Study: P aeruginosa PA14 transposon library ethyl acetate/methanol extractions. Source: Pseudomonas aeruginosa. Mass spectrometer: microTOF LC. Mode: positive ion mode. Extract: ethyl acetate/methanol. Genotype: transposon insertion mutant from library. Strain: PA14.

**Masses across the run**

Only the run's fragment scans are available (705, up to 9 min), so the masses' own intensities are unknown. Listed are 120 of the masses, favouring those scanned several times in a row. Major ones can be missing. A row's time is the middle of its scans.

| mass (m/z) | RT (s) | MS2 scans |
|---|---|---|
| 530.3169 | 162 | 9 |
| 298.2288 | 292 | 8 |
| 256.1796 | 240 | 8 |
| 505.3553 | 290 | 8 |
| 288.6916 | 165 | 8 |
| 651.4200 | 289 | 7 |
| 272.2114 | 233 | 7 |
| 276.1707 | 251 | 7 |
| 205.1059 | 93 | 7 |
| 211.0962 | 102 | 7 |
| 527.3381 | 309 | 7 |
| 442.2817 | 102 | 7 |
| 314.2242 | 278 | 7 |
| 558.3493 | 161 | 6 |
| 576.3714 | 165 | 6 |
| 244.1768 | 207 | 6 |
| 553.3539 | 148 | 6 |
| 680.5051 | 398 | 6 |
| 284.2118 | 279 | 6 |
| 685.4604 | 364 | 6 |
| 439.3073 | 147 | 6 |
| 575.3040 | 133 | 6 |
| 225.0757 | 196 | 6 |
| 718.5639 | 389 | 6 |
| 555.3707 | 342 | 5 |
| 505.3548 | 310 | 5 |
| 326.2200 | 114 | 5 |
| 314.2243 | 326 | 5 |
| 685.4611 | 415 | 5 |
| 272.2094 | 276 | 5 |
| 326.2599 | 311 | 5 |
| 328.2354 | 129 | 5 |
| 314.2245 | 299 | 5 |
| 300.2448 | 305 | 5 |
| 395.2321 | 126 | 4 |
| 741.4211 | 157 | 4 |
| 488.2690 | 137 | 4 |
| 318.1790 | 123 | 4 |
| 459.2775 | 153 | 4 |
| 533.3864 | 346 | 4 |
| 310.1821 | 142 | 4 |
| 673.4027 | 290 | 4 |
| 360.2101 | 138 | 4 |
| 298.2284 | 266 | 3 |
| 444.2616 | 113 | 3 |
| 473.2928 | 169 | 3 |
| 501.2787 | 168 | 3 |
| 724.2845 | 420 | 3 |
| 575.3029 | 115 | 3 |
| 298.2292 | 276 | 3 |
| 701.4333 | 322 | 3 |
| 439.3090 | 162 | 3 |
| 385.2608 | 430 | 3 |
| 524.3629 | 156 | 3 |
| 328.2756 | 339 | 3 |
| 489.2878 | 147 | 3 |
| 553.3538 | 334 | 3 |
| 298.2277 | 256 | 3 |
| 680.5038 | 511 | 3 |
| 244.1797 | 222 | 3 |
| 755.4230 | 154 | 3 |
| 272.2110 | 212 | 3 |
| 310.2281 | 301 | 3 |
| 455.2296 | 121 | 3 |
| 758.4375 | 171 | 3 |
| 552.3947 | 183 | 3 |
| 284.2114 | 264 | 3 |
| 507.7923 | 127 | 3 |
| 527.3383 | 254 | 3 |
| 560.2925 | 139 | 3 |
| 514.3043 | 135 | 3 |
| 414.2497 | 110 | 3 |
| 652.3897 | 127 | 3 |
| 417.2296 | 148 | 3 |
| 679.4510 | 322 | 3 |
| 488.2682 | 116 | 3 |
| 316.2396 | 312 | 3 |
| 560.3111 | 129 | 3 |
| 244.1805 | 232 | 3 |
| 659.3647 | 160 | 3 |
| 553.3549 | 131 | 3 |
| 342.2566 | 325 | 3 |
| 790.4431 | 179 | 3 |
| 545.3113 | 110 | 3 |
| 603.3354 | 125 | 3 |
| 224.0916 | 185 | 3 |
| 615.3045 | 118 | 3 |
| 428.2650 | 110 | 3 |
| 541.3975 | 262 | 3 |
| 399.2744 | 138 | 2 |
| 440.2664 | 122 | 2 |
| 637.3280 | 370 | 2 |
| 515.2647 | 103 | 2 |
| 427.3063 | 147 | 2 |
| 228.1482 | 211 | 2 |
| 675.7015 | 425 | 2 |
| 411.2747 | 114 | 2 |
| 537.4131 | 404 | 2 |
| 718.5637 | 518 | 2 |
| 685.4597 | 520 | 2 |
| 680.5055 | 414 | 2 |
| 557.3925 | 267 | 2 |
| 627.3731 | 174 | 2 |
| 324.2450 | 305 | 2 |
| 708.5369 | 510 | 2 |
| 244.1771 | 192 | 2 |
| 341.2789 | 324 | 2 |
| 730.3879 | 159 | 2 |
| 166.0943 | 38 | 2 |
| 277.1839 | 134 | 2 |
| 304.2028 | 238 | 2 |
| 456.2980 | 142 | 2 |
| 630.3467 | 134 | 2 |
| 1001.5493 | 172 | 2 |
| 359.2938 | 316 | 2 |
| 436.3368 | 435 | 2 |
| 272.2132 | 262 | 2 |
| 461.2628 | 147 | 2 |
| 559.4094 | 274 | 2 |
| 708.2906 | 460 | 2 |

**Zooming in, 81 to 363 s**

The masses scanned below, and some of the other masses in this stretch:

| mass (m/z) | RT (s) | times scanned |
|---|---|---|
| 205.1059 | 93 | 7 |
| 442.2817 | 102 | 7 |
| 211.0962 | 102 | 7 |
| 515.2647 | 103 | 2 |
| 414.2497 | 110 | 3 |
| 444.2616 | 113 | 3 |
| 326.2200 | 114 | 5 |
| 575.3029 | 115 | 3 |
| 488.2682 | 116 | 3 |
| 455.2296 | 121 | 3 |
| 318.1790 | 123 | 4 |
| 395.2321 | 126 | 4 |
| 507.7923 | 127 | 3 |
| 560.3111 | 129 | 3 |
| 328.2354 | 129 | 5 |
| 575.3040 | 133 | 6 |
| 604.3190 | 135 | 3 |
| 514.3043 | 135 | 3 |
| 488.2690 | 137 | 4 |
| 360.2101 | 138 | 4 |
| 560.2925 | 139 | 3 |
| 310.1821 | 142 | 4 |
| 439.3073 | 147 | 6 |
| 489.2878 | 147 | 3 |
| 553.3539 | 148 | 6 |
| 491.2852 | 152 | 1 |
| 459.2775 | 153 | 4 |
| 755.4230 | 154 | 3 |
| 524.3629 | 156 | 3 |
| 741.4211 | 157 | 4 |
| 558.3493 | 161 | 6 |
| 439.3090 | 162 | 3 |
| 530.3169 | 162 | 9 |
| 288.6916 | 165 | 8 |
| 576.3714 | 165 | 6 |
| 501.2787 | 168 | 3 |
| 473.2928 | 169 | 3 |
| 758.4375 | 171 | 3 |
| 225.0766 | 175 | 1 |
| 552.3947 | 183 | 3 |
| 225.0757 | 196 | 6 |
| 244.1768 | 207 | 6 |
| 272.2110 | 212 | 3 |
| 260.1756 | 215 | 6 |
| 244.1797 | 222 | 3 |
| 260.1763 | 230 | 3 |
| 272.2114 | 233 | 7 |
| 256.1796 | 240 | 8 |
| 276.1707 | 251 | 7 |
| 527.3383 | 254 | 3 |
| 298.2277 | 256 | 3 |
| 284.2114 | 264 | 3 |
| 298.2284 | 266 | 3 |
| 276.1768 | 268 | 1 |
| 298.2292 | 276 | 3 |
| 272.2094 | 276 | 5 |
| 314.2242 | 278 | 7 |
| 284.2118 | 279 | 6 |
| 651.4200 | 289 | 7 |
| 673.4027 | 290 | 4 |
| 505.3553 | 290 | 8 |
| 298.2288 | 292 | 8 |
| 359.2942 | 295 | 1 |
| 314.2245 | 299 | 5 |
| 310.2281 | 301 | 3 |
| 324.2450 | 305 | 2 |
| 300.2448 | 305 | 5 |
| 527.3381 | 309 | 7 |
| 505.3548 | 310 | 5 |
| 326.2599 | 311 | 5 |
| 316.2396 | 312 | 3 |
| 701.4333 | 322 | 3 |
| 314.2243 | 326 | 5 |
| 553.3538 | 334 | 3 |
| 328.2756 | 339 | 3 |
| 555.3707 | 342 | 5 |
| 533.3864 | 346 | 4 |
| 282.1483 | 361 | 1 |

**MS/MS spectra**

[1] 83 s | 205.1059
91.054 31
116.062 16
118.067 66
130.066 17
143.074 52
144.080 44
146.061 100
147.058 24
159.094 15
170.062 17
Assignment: Reads as calcium adduct ion (CaC6H19N3O2+). Confidence 0.71.

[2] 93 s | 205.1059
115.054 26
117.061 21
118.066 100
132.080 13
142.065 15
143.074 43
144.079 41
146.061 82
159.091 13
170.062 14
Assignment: Reads as calcium adduct ion (CaC6H19N3O2+). Confidence 0.71.

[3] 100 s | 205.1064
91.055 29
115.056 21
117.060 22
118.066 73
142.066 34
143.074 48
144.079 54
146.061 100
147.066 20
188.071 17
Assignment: Reads as calcium adduct ion (CaC6H19N3O2+). Confidence 0.71.

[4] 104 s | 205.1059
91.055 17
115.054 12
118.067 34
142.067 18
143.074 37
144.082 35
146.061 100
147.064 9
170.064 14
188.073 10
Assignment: Reads as calcium adduct ion (CaC6H19N3O2+). Confidence 0.71.

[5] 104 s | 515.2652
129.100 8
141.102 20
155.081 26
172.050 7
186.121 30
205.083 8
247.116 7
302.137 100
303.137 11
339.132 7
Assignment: Tentative composition C27H39N4O4S+. This scan alone may not settle the call. Confidence 0.68.
Peak formulas, by exact mass:
  339.132 C19H19N2O4+
  302.137 C17H20NO4+
  172.050 C9H6N3O+
  155.081 C7H11N2O2+
  141.102 C7H13N2O+
Possible structures for C27H38N4O4S [M+H]+ (probability):
  Cc1ncsc1-c1ccc(CNC(=O)C2CCCN2C(=O)C(NC(=O)OC(C)(C)C)C(C)(C)C)cc1: 24%
  not listed: 76%

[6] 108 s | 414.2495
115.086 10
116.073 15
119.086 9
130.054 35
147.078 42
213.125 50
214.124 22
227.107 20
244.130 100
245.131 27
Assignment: Tentative composition C21H36NO7+. This spectrum alone may not be enough to confirm it. Confidence 0.57.
Peak formulas, by exact mass:
  227.107 C15H15O2+
  214.124 C14H16NO+
  213.125 C15H17O+
  119.086 C9H11+

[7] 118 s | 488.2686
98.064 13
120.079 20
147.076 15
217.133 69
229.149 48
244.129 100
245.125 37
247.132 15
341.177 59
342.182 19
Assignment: Tentative composition C21H38N5O8+. This spectrum alone may not be enough to confirm it. Confidence 0.55.
Peak formulas, by exact mass:
  247.132 C15H19O3+
  245.125 C9H17N4O4+
  244.129 C10H18N3O4+
  217.133 C13H17N2O+
  147.076 C5H11N2O3+
  120.079 C8H10N+

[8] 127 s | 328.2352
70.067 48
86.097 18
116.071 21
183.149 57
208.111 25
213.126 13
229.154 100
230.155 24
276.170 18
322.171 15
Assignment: Tentative composition C14H34NO7+. This spectrum alone may not be enough to confirm it.

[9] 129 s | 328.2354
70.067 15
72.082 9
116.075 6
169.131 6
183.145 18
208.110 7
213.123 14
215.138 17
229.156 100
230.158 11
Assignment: Tentative composition C14H34NO7+. This spectrum alone may not be enough to confirm it. Much of the strong signal is not assigned to this ion.

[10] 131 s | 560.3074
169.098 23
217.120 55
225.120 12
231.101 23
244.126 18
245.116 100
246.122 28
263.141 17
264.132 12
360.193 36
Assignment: Tentative composition C23H42N7O9+. This ion alone may not settle the call. Confidence 0.58.
Peak formulas, by exact mass:
  244.126 C5H18N5O6+
  225.120 C6H17N4O5+
  169.098 C8H13N2O2+

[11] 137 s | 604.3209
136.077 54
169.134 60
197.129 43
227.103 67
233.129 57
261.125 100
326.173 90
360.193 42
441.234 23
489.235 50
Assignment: Likely CC(C)C(N)C(=O)N1CCCC1C(=O)NC(Cc1ccc(O)cc1)C(=O)N1CCCC1C(=O)NC(CCC(N)=O)C(=O)O or a close isomer (C29H42N6O8, [M+H]+). Confidence 0.72. Class: Polypeptides. What was isolated is the M+1 isotope of that ion.

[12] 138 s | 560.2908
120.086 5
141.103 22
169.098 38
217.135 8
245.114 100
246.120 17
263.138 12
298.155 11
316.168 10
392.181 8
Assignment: C24H42N5O10+; most likely C24H41N5O10 as [M+H]+. No structure assigned. Confidence 0.86. Class: Polypeptides. This scan alone may not settle the call.
Peak formulas, by exact mass:
  298.155 C17H20N3O2+
  246.120 C8H16N5O4+
  245.114 C10H17N2O5+
  217.135 C13H17N2O+
  169.098 C8H13N2O2+
  141.103 C7H13N2O+
Possible structures for C24H41N5O10 [M+H]+ (probability):
  CCC(C)C(NC(=O)C(CCC(=O)O)NC(=O)C(N)C(C)O)C(=O)N1CCCC1C(=O)NC(C(=O)O)C(C)O (in silico): 10%
  CC(C)CC(NC(=O)C(CCC(=O)O)NC(=O)C(N)C(C)O)C(=O)N1CCCC1C(=O)NC(C(=O)O)C(C)O (in silico): 6%
  not listed: 84%

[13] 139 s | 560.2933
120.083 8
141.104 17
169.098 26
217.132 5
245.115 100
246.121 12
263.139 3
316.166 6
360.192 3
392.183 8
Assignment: C24H42N5O10+; most likely C24H41N5O10 as [M+H]+. No structure assigned. This scan alone may not settle the call. Confidence 0.76.
Peak formulas, by exact mass:
  169.098 C8H13N2O2+
  120.083 C8H10N+
Possible structures for C24H41N5O10 [M+H]+ (probability):
  CCC(C)C(NC(=O)C(CCC(=O)O)NC(=O)C(N)C(C)O)C(=O)N1CCCC1C(=O)NC(C(=O)O)C(C)O (in silico): 9%
  CC(C)CC(NC(=O)C(CCC(=O)O)NC(=O)C(N)C(C)O)C(=O)N1CCCC1C(=O)NC(C(=O)O)C(C)O (in silico): 5%
  not listed: 86%

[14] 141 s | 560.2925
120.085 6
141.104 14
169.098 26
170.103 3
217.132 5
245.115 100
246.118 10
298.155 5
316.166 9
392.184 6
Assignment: C24H42N5O10+; most likely C24H41N5O10 as [M+H]+. No structure assigned. This scan alone may not settle the call. Confidence 0.77.
Peak formulas, by exact mass:
  298.155 C17H20N3O2+
  217.132 C13H17N2O+
  169.098 C8H13N2O2+
  141.104 C7H13N2O+
Possible structures for C24H41N5O10 [M+H]+ (probability):
  CCC(C)C(NC(=O)C(CCC(=O)O)NC(=O)C(N)C(C)O)C(=O)N1CCCC1C(=O)NC(C(=O)O)C(C)O (in silico): 9%
  CC(C)CC(NC(=O)C(CCC(=O)O)NC(=O)C(N)C(C)O)C(=O)N1CCCC1C(=O)NC(C(=O)O)C(C)O (in silico): 5%
  not listed: 86%

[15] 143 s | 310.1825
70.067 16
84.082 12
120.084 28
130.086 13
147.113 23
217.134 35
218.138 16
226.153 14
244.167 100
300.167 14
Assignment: Tentative composition C20H24NO2+. This spectrum alone may not be enough to confirm it. Much of the strong signal is not assigned to this ion.

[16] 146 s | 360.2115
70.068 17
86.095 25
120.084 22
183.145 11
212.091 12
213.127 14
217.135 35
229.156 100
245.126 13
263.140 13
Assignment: Tentative composition C16H30N3O6+. This spectrum alone may not be enough to confirm it. Confidence 0.54.
Peak formulas, by exact mass:
  263.140 C14H19N2O3+
  245.126 C14H17N2O2+
  229.156 C11H21N2O3+
  217.135 C13H17N2O+
  213.127 C15H17O+
  212.091 C10H14NO4+
  86.095 C5H12N+

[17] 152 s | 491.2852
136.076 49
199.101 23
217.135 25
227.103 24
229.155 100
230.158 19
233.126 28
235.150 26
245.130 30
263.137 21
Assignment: [M+H]+ of C25H38N4O6; a weak lead is tyrosyl-l-valyl-l-prolyl-l-leucine, CC(C)CC(NC(=O)C1CCCN1C(=O)C(NC(=O)C(N)Cc1ccc(O)cc1)C(C)C)C(=O)O or something close to it. This scan alone may not settle the call. Confidence 0.51.
Peak formulas, by exact mass:
  235.150 C18H19+
  229.155 C11H21N2O3+
  227.103 C10H15N2O4+
  217.135 C13H17N2O+
  136.076 C8H10NO+
Possible structures for C25H38N4O6 [M+H]+ (probability):
  tyrosyl-l-valyl-l-prolyl-l-leucine, CC(C)CC(NC(=O)C1CCCN1C(=O)C(NC(=O)C(N)Cc1ccc(O)cc1)C(C)C)C(=O)O: 37%
  CCC(C)C(NC(=O)C1CCCN1C(=O)C(NC(=O)C(N)Cc1ccc(O)cc1)C(C)C)C(=O)O (in silico): 7%
  not listed: 56%

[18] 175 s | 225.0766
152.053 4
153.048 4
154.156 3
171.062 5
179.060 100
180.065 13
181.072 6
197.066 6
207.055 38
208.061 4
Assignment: Tentative composition C12H9N4O+.

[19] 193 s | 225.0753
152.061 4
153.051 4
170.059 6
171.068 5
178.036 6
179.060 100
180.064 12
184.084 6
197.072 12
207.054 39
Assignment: Tentative composition C12H9N4O+.

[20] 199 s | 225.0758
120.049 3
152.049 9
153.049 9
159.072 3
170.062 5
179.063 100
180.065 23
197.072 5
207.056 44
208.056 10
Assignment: Tentative composition C12H9N4O+. Much of the strong signal is not assigned to this ion.

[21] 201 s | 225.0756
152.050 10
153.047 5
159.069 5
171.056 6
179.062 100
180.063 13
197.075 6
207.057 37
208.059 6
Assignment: Tentative composition C12H9N4O+.

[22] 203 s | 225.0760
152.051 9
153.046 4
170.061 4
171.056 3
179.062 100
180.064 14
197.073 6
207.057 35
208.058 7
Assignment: Tentative composition C12H9N4O+. Much of the strong signal is not assigned to this ion.

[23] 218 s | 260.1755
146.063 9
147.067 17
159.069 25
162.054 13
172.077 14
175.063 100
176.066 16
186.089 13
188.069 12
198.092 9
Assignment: Reads as calcium adduct ion (CaC15H26N+). Confidence 0.82.

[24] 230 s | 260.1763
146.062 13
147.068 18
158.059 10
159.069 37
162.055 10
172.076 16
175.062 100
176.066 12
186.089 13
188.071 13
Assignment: Tentative composition C15H22N3O+. This spectrum alone may not be enough to confirm it.

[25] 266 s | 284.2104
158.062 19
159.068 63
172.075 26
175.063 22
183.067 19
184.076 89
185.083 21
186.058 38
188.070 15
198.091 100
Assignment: Reads as calcium adduct ion (CaC14H32N2O+). Confidence 0.91.

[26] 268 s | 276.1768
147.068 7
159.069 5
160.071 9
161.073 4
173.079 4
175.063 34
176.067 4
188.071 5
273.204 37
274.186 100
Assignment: Reads as calcium adduct ion (CaC16H28O+). Confidence 0.73.

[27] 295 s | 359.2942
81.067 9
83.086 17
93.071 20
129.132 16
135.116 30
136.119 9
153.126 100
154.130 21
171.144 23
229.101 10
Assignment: Tentative composition C24H39O2+. Confidence 0.66.
Peak formulas, by exact mass:
  153.126 C10H17O+
  135.116 C10H15+
  93.071 C7H9+
  83.086 C6H11+

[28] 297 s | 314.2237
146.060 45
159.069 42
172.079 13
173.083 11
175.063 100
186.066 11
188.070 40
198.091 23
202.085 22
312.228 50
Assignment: Reads as magnesium adduct ion (MgC16H31N2ONa+). Confidence 0.61.

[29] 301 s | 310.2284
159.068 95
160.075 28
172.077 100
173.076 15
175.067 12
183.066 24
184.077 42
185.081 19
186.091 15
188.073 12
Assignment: Reads as calcium adduct ion (CaC16H34N2O+). Confidence 0.59.

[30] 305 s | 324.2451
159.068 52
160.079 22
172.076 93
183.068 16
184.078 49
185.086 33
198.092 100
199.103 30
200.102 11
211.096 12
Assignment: Reads as calcium adduct ion (CaC17H36N2O+). Confidence 0.70.

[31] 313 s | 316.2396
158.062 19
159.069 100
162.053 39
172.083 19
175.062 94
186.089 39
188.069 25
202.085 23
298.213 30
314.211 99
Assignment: Reads as calcium adduct ion (CaC15H36N2O2+). This scan alone may not settle the call. Confidence 0.63.

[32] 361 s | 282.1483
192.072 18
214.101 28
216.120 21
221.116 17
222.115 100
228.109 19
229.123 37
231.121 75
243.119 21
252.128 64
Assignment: Composition C16H21NNaO2+; not identified further. This ion alone may not settle the call. Much of the strong signal is not assigned to this ion.

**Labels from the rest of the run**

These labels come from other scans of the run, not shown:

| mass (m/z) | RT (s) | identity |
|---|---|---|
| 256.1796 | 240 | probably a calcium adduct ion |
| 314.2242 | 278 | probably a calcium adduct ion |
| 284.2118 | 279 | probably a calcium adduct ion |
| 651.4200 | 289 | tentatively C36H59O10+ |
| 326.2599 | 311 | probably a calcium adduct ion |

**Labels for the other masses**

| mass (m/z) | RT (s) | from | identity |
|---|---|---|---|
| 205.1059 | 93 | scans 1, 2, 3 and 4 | probably a calcium adduct ion |
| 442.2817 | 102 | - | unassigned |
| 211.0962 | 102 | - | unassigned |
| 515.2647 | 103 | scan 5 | tentatively C27H39N4O4S+ |
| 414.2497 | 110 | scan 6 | tentatively C21H36NO7+ |
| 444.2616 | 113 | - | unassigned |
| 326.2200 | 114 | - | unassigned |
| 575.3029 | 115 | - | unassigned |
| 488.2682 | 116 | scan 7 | tentatively C21H38N5O8+ |
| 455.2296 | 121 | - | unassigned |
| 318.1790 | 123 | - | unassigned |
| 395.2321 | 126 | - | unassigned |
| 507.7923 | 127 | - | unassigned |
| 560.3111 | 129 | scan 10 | tentatively C23H42N7O9+ |
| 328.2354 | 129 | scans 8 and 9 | tentatively C14H34NO7+ |
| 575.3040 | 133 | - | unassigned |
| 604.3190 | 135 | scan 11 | perhaps an isotope peak of C29H43N6O8+ |
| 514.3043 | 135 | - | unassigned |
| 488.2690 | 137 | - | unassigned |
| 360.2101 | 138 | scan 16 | tentatively C16H30N3O6+ |
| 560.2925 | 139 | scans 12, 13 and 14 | probably C24H41N5O10 [M+H]+ |
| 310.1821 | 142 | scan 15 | tentatively C20H24NO2+ (the spectrum may be mixed) |
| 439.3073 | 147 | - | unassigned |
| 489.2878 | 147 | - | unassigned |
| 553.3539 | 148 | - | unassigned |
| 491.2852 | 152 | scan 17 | tentatively tyrosyl-l-valyl-l-prolyl-l-leucine or an isomer, C25H38N4O6 [M+H]+ |
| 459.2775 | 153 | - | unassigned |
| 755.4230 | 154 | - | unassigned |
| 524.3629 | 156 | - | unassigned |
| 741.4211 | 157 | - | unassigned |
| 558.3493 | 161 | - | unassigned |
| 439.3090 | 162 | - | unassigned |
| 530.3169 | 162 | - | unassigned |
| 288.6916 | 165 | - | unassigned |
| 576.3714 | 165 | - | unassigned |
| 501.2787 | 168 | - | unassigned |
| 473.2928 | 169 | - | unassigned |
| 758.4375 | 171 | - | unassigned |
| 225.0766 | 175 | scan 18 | tentatively C12H9N4O+ |
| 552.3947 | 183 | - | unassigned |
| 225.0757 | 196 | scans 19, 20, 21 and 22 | tentatively C12H9N4O+ |
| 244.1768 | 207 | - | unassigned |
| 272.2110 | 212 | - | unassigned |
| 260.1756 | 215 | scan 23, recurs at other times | probably a calcium adduct ion (perhaps background, or a peak's tail) |
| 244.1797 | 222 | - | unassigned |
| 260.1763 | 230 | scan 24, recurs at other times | tentatively C15H22N3O+ (perhaps background, or a peak's tail) |
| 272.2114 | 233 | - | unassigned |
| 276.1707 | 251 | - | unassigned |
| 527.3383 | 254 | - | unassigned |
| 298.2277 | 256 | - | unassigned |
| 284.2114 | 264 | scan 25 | probably a calcium adduct ion |
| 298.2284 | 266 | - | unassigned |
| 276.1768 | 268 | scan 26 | probably a calcium adduct ion |
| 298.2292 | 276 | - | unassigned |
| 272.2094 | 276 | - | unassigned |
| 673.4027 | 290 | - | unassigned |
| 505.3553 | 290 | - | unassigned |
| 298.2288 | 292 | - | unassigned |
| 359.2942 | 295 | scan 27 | tentatively C24H39O2+ |
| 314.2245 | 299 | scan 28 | probably a magnesium adduct ion |
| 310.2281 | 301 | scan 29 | probably a calcium adduct ion |
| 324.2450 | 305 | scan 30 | probably a calcium adduct ion |
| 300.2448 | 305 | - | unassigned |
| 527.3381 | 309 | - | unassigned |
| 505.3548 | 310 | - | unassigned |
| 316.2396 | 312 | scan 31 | probably a calcium adduct ion |
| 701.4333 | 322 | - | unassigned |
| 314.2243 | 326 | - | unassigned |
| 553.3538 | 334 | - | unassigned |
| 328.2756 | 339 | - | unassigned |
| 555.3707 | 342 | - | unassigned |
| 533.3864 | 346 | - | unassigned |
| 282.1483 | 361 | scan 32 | probably C16H21NNaO2+ (the spectrum may be mixed) |